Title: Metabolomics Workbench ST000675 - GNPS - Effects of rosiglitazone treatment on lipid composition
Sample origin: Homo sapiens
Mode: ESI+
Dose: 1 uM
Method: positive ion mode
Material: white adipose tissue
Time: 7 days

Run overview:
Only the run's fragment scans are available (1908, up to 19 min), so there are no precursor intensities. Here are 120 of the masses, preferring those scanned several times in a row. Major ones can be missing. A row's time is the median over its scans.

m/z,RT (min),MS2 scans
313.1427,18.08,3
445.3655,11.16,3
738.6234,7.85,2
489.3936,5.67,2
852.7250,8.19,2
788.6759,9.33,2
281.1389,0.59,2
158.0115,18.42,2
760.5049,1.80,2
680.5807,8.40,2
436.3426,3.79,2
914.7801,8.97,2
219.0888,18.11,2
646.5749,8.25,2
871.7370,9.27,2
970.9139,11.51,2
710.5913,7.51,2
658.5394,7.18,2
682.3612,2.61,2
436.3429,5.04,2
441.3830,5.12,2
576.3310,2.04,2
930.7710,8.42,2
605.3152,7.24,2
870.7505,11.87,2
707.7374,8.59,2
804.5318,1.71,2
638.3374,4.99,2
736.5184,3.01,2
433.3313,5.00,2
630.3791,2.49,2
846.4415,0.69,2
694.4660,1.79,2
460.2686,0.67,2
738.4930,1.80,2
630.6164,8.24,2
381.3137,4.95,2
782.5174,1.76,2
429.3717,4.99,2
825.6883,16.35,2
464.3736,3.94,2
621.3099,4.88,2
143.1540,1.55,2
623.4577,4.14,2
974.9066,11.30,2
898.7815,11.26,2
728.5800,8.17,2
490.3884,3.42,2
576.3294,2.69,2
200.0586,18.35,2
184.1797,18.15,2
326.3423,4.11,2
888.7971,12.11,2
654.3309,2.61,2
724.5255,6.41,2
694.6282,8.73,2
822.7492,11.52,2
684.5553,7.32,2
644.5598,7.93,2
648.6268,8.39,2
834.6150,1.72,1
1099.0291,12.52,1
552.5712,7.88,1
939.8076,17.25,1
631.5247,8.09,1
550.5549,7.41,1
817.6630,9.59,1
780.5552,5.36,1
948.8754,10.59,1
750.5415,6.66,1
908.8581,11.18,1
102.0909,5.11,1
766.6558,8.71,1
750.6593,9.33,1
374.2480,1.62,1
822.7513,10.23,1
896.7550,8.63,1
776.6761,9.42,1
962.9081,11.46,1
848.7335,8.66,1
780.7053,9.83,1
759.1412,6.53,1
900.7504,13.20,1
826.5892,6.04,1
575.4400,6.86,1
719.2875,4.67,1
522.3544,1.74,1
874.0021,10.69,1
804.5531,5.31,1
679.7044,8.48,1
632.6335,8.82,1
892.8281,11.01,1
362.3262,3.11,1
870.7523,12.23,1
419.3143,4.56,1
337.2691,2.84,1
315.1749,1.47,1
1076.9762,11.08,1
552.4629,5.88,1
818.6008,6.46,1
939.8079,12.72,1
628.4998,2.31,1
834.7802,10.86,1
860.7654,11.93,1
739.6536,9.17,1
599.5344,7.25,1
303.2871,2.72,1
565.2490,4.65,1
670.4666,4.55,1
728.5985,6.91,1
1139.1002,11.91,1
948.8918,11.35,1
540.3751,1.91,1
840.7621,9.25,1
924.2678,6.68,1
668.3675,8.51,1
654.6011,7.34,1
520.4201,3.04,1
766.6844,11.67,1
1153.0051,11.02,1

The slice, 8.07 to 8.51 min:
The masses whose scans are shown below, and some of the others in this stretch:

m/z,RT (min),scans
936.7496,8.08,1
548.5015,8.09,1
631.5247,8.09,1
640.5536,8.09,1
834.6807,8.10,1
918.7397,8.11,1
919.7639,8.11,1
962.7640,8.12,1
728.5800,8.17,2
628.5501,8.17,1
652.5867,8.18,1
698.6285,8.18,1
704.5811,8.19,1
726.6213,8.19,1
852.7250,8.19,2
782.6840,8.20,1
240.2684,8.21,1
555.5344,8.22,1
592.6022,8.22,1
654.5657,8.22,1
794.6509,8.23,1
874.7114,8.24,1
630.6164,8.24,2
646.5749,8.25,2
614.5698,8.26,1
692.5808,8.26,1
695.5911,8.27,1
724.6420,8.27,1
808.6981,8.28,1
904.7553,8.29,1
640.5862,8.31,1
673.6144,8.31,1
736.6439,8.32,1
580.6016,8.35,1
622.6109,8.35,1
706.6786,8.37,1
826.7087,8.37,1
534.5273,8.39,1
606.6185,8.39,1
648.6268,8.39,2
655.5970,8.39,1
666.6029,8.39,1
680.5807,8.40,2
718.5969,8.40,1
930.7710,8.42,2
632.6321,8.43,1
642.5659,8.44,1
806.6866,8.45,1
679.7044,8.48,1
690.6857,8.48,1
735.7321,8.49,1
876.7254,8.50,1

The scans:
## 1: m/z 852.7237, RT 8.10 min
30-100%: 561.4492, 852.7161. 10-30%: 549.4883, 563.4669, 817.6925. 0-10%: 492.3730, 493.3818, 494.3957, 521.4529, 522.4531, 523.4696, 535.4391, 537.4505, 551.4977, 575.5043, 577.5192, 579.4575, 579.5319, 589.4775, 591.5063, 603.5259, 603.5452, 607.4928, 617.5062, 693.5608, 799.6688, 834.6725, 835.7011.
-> Precursor loses NH3 to 835.7011, H2O + NH3 to 817.6925.

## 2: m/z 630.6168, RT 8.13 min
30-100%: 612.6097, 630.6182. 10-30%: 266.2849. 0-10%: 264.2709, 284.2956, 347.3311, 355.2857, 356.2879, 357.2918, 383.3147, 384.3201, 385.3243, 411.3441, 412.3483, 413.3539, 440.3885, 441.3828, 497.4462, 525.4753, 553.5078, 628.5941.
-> [M+H]+ of C42H79NO2; probably N-(3-hydroxyoctadec-4-en-2-yl)tetracosa-2,4-dienamide, CCCCCCCCCCCCCC=CC(O)C(C)NC(=O)C=CC=CCCCCCCCCCCCCCCCCCCC or a near isomer. Estimated probability 0.72.
Annotated peaks:
  m/z 266.2849 C18H36N+
  m/z 284.2956 C18H38NO+
  m/z 347.3311 C24H43O+
  m/z 612.6097 C42H78NO+ (loss of H2O)
  m/z 630.6182 C42H80NO2+ (precursor)

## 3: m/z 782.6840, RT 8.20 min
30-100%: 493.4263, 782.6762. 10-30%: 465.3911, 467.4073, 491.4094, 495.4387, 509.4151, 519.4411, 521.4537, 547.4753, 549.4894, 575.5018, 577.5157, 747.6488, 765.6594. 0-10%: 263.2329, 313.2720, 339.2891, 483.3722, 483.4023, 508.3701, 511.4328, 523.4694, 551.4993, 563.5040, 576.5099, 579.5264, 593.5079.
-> Precursor loses NH3 to 765.6594, H2O + NH3 to 747.6488.

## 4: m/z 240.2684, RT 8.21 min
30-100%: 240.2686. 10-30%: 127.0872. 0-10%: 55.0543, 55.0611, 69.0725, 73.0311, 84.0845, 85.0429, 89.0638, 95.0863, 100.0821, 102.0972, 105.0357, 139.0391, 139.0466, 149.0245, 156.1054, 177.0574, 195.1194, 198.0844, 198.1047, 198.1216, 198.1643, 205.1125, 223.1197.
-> Fragments with one fitting formula: 55.0543 C4H7+.

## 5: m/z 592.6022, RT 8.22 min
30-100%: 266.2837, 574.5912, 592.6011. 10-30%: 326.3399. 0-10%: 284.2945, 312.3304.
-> Composition C39H78NO2+; not identified further. Estimated probability 1.00. Likely class: Sphingolipids.
Annotated peaks:
  m/z 266.2837 C18H36N+
  m/z 284.2945 C18H38NO+
  m/z 326.3399 C21H44NO+
  m/z 574.5912 C39H76NO+ (loss of H2O)
  m/z 592.6011 C39H78NO2+ (precursor)

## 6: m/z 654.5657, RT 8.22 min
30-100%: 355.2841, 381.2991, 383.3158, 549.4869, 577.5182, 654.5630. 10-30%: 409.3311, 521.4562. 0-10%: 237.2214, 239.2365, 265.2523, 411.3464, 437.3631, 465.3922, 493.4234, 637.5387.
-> triacylglycerol; TG 36:1; C39H72O6; [M+NH4]+.
Annotated peaks:
  m/z 355.2841 C21H39O4+
  m/z 381.2991 C23H41O4+
  m/z 383.3158 C23H43O4+
  m/z 409.3311 C25H45O4+
  m/z 411.3464 C25H47O4+
  m/z 437.3631 C27H49O4+
  m/z 521.4562 C33H61O4+
  m/z 549.4869 C35H65O4+
  m/z 577.5182 C37H69O4+ (loss of C2H7NO2)
  m/z 654.5630 C39H76NO6+ (precursor)

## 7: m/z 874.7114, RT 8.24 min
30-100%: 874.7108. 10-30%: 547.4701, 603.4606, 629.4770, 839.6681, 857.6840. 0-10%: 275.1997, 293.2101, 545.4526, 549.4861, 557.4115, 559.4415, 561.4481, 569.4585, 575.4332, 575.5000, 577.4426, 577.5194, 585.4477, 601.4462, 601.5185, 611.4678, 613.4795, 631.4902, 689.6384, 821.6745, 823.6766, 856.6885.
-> Composition C53H96NO8+; not identified further. Estimated probability 0.92. Likely class: Glycerolipids.
Annotated peaks:
  m/z 275.1997 C18H27O2+
  m/z 293.2101 C18H29O3+
  m/z 547.4701 C35H63O4+
  m/z 549.4861 C35H65O4+
  m/z 559.4415 C35H59O5+
  m/z 561.4481 C35H61O5+
  m/z 569.4585 C37H61O4+
  m/z 575.4332 C35H59O6+
  m/z 575.5000 C37H67O4+
  m/z 577.4426 C35H61O6+
  m/z 577.5194 C37H69O4+
  m/z 585.4477 C37H61O5+
  m/z 601.4462 C37H61O6+
  m/z 601.5185 C39H69O4+
  m/z 603.4606 C37H63O6+
  m/z 613.4795 C39H65O5+
  m/z 629.4770 C39H65O6+
  m/z 631.4902 C39H67O6+
  m/z 857.6840 C53H93O8+ (loss of NH3)
  m/z 874.7108 C53H96NO8+ (precursor)

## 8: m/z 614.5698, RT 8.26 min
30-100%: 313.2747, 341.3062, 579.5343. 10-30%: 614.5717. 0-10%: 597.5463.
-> [M+NH4]+ of DG 16:0_18:0, C37H72O5 (rule-based lipid annotation).
Annotated peaks:
  m/z 313.2747 C19H37O3+
  m/z 341.3062 C21H41O3+
  m/z 579.5343 C37H71O4+ (loss of H2O + NH3)
  m/z 597.5463 C37H73O5+ (loss of NH3)
  m/z 614.5717 C37H76NO5+ (precursor)

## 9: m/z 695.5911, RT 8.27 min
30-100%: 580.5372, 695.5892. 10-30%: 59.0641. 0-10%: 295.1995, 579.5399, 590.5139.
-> Composition C41H79N2O6+; not identified further. This ion alone may not settle the call. Estimated probability 0.94.
Annotated peaks:
  m/z 590.5139 C37H68NO4+
  m/z 695.5892 C41H79N2O6+ (precursor)

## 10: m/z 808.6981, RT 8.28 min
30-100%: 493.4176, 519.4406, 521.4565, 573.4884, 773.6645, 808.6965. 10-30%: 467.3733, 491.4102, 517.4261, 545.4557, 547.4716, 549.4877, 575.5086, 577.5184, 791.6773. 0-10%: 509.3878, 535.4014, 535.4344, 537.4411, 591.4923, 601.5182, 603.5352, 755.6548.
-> Composition C49H94NO7+; not identified further. Estimated probability 0.92. Likely class: Glycerolipids.
Annotated peaks:
  m/z 467.3733 C28H51O5+
  m/z 491.4102 C31H55O4+
  m/z 509.3878 C30H53O6+
  m/z 519.4406 C33H59O4+
  m/z 521.4565 C33H61O4+
  m/z 547.4716 C35H63O4+
  m/z 549.4877 C35H65O4+
  m/z 575.5086 C37H67O4+
  m/z 577.5184 C37H69O4+
  m/z 603.5352 C39H71O4+
  m/z 755.6548 C49H87O5+ (loss of 2 H2O + NH3)
  m/z 773.6645 C49H89O6+ (loss of H2O + NH3)
  m/z 791.6773 C49H91O7+ (loss of NH3)
  m/z 808.6965 C49H94NO7+ (precursor)

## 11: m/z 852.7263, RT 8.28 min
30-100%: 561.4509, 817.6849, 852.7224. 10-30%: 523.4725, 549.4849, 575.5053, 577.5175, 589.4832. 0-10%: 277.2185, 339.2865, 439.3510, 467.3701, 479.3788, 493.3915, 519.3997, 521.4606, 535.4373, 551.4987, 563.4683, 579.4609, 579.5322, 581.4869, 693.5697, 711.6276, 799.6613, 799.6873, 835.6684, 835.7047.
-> Tentative composition C51H98NO8+. Estimated probability 0.86. Likely class: Glycerolipids.
Annotated peaks:
  m/z 277.2185 C18H29O2+
  m/z 493.3915 C30H53O5+
  m/z 521.4606 C33H61O4+
  m/z 523.4725 C33H63O4+
  m/z 535.4373 C33H59O5+
  m/z 549.4849 C35H65O4+
  m/z 563.4683 C35H63O5+
  m/z 575.5053 C37H67O4+
  m/z 577.5175 C37H69O4+
  m/z 579.4609 C35H63O6+
  m/z 579.5322 C37H71O4+
  m/z 693.5697 C42H77O7+
  m/z 799.6873 C51H91O6+ (loss of 2 H2O + NH3)
  m/z 835.7047 C51H95O8+ (loss of NH3)
  m/z 852.7224 C51H98NO8+ (precursor)

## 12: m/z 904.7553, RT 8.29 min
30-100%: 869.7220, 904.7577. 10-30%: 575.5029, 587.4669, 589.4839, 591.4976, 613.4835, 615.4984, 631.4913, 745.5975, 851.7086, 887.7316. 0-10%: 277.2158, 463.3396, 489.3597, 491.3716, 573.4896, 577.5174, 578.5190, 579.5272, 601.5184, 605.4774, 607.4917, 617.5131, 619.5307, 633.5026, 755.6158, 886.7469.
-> C55H102NO8+; most likely C55H98O8 as [M+NH4]+. No structure assigned. Estimated probability 0.94. Likely class: Glycerolipids.
Annotated peaks:
  m/z 277.2158 C18H29O2+
  m/z 489.3597 C30H49O5+
  m/z 573.4896 C37H65O4+
  m/z 575.5029 C37H67O4+
  m/z 577.5174 C37H69O4+
  m/z 587.4669 C37H63O5+
  m/z 589.4839 C37H65O5+
  m/z 591.4976 C37H67O5+
  m/z 601.5184 C39H69O4+
  m/z 605.4774 C37H65O6+
  m/z 607.4917 C37H67O6+
  m/z 615.4984 C39H67O5+
  m/z 617.5131 C39H69O5+
  m/z 631.4913 C39H67O6+
  m/z 745.5975 C46H81O7+
  m/z 851.7086 C55H95O6+ (loss of 2 H2O + NH3)
  m/z 869.7220 C55H97O7+ (loss of H2O + NH3)
  m/z 887.7316 C55H99O8+ (loss of NH3)
  m/z 904.7577 C55H102NO8+ (precursor)

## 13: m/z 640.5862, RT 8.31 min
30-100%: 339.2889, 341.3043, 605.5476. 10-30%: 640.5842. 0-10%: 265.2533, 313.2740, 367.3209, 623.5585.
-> DG 18:0_18:1, C39H74O5, [M+NH4]+; diacylglycerol by its class-specific fragments.
Annotated peaks:
  m/z 313.2740 C19H37O3+
  m/z 339.2889 C21H39O3+
  m/z 341.3043 C21H41O3+
  m/z 367.3209 C23H43O3+
  m/z 605.5476 C39H73O4+ (loss of H2O + NH3)
  m/z 623.5585 C39H75O5+ (loss of NH3)
  m/z 640.5842 C39H78NO5+ (precursor)

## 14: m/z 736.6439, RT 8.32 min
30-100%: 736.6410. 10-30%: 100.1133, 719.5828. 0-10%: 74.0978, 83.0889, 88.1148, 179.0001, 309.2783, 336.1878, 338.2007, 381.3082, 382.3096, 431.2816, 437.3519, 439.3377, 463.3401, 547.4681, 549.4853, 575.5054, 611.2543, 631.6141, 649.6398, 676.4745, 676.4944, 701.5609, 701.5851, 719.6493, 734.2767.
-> Fragments with one fitting formula: 100.1133 C6H14N+, 74.0978 C4H12N+.

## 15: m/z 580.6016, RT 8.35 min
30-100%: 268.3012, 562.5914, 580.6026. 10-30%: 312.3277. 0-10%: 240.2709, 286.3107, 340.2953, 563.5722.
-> C38H78NO2+; most likely C38H77NO2 as [M+H]+. No structure assigned. Estimated probability 0.99.
Annotated peaks:
  m/z 240.2709 C16H34N+
  m/z 268.3012 C18H38N+
  m/z 286.3107 C18H40NO+
  m/z 312.3277 C20H42NO+
  m/z 562.5914 C38H76NO+ (loss of H2O)
  m/z 580.6026 C38H78NO2+ (precursor)
Candidates for C38H77NO2 [M+H]+, with the chance of each:
  N-[(2S,3R)-3-hydroxyoctadecan-2-yl]icosanamide, CCCCCCCCCCCCCCCCCCCC(=O)NC(C)C(O)CCCCCCCCCCCCCCC (29%)
  N-(1-hydroxyoctadecan-2-yl)icosanamide, CCCCCCCCCCCCCCCCCCCC(=O)NC(CO)CCCCCCCCCCCCCCCC (10%)
  none of these (61%)

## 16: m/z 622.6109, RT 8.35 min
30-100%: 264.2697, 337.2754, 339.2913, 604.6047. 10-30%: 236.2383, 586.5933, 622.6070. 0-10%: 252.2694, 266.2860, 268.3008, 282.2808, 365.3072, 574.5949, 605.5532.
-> Fragments are those of a ceramide. Mass fits Cer 18:1;O2/22:0, C40H79NO3, as [M+H]+.
Annotated peaks:
  m/z 236.2383 C16H30N+
  m/z 252.2694 C17H34N+
  m/z 264.2697 C18H34N+
  m/z 268.3008 C18H38N+
  m/z 282.2808 C18H36NO+
  m/z 337.2754 C21H37O3+
  m/z 339.2913 C21H39O3+
  m/z 586.5933 C40H76NO+ (loss of 2 H2O)
  m/z 604.6047 C40H78NO2+ (loss of H2O)

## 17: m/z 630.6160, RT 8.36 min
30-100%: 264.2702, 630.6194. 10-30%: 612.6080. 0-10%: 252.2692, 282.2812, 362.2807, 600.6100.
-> Composition C42H80NO2+; not identified further. Estimated probability 1.00. Likely class: Sphingolipids.
Annotated peaks:
  m/z 252.2692 C17H34N+
  m/z 264.2702 C18H34N+
  m/z 282.2812 C18H36NO+
  m/z 600.6100 C41H78NO+ (loss of CH2O)
  m/z 612.6080 C42H78NO+ (loss of H2O)
  m/z 630.6194 C42H80NO2+ (precursor)

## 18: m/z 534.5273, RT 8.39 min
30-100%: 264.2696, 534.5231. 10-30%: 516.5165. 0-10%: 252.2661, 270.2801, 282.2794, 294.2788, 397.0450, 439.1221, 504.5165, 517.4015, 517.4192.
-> Composition C35H68NO2+; not identified further. Estimated probability 1.00. Likely class: Sphingolipids.
Annotated peaks:
  m/z 264.2696 C18H34N+
  m/z 270.2801 C17H36NO+
  m/z 282.2794 C18H36NO+
  m/z 294.2788 C19H36NO+
  m/z 504.5165 C34H66NO+ (loss of CH2O)
  m/z 516.5165 C35H66NO+ (loss of H2O)
  m/z 534.5231 C35H68NO2+ (precursor)

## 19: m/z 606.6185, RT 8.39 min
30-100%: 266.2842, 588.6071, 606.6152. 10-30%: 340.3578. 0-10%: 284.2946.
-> Composition C40H80NO2+; not identified further. Estimated probability 1.00. Likely class: Sphingolipids.
Annotated peaks:
  m/z 266.2842 C18H36N+
  m/z 284.2946 C18H38NO+
  m/z 340.3578 C22H46NO+
  m/z 588.6071 C40H78NO+ (loss of H2O)
  m/z 606.6152 C40H80NO2+ (precursor)
Candidates for C40H79NO2 [M+H]+, with the chance of each:
  N-[(E,2S,3R)-3-hydroxyoctadec-4-en-2-yl]docosanamide, CCCCCCCCCCCCCC=CC(O)C(C)NC(=O)CCCCCCCCCCCCCCCCCCCCC (43%)
  CCCCCCCCCCCCCC=CC(O)CCNC(=O)CCCCCCCCCCCCCCCCCCCCC (in silico) (3%)
  CCCCCCCCCCCCCC=CCC(CO)NC(=O)CCCCCCCCCCCCCCCCCCCCC (in silico) (3%)
  none of these (51%)

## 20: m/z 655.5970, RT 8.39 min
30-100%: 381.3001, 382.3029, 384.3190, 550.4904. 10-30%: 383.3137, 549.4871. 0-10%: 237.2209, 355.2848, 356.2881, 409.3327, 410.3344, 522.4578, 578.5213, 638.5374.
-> Tentative composition C39H79N2O5+. This ion alone may not settle the call.

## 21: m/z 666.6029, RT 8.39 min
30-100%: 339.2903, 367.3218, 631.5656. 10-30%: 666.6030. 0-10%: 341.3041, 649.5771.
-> diacylglycerol; DG 18:1_20:1; C41H76O5; [M+NH4]+.
Annotated peaks:
  m/z 339.2903 C21H39O3+
  m/z 367.3218 C23H43O3+
  m/z 631.5656 C41H75O4+ (loss of H2O + NH3)
  m/z 649.5771 C41H77O5+ (loss of NH3)
  m/z 666.6030 C41H80NO5+ (precursor)

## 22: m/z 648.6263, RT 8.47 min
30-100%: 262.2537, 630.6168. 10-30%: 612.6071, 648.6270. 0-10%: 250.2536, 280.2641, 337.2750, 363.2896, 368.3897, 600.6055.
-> C42H82NO3+; most likely C42H81NO3 as [M+H]+. No structure assigned. Estimated probability 0.99. Likely class: Sphingolipids.
Annotated peaks:
  m/z 250.2536 C17H32N+
  m/z 262.2537 C18H32N+
  m/z 280.2641 C18H34NO+
  m/z 600.6055 C41H78NO+ (loss of CH4O2)
  m/z 612.6071 C42H78NO+ (loss of 2 H2O)
  m/z 630.6168 C42H80NO2+ (loss of H2O)
  m/z 648.6270 C42H82NO3+ (precursor)

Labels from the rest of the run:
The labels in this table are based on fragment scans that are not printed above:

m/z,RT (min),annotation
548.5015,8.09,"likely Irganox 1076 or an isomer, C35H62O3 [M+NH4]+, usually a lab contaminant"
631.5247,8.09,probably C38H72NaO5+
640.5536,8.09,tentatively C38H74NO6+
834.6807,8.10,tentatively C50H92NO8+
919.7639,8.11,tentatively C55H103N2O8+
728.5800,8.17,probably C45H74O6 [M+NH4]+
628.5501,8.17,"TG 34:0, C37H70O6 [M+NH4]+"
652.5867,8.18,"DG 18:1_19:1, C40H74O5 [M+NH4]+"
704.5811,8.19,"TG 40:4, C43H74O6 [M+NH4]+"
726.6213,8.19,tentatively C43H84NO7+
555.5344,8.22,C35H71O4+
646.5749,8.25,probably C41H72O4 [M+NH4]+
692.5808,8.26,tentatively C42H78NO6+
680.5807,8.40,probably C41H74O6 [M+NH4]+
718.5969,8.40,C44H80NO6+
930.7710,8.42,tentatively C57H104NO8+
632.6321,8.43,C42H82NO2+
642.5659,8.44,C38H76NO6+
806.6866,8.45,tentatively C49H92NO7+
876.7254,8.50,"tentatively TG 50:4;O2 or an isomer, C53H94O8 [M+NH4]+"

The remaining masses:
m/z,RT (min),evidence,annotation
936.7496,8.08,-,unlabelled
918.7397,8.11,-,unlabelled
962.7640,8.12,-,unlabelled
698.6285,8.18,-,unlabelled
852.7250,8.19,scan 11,tentatively C51H98NO8+
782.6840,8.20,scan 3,unlabelled
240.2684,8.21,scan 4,unlabelled
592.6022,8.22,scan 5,C39H78NO2+
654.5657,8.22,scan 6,"TG 36:1, C39H72O6 [M+NH4]+"
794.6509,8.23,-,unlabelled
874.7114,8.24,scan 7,C53H96NO8+
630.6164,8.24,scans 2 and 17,"likely N-(3-hydroxyoctadec-4-en-2-yl)tetracosa-2,4-dienamide or an isomer, C42H79NO2 [M+H]+"
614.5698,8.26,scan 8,"DG 16:0_18:0, C37H72O5 [M+NH4]+"
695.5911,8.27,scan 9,probably C41H79N2O6+
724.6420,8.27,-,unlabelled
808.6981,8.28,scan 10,C49H94NO7+
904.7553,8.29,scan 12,probably C55H98O8 [M+NH4]+
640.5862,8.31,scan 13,"DG 18:0_18:1, C39H74O5 [M+NH4]+"
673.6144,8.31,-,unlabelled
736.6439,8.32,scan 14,unlabelled
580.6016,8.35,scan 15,probably C38H77NO2 [M+H]+
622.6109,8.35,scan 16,"Cer 18:1;O2/22:0, C40H79NO3 [M+H]+"
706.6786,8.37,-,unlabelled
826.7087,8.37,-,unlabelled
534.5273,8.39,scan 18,C35H68NO2+
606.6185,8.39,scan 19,C40H80NO2+
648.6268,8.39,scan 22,probably C42H81NO3 [M+H]+
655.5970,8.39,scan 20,tentatively C39H79N2O5+
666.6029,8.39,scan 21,"DG 18:1_20:1, C41H76O5 [M+NH4]+"
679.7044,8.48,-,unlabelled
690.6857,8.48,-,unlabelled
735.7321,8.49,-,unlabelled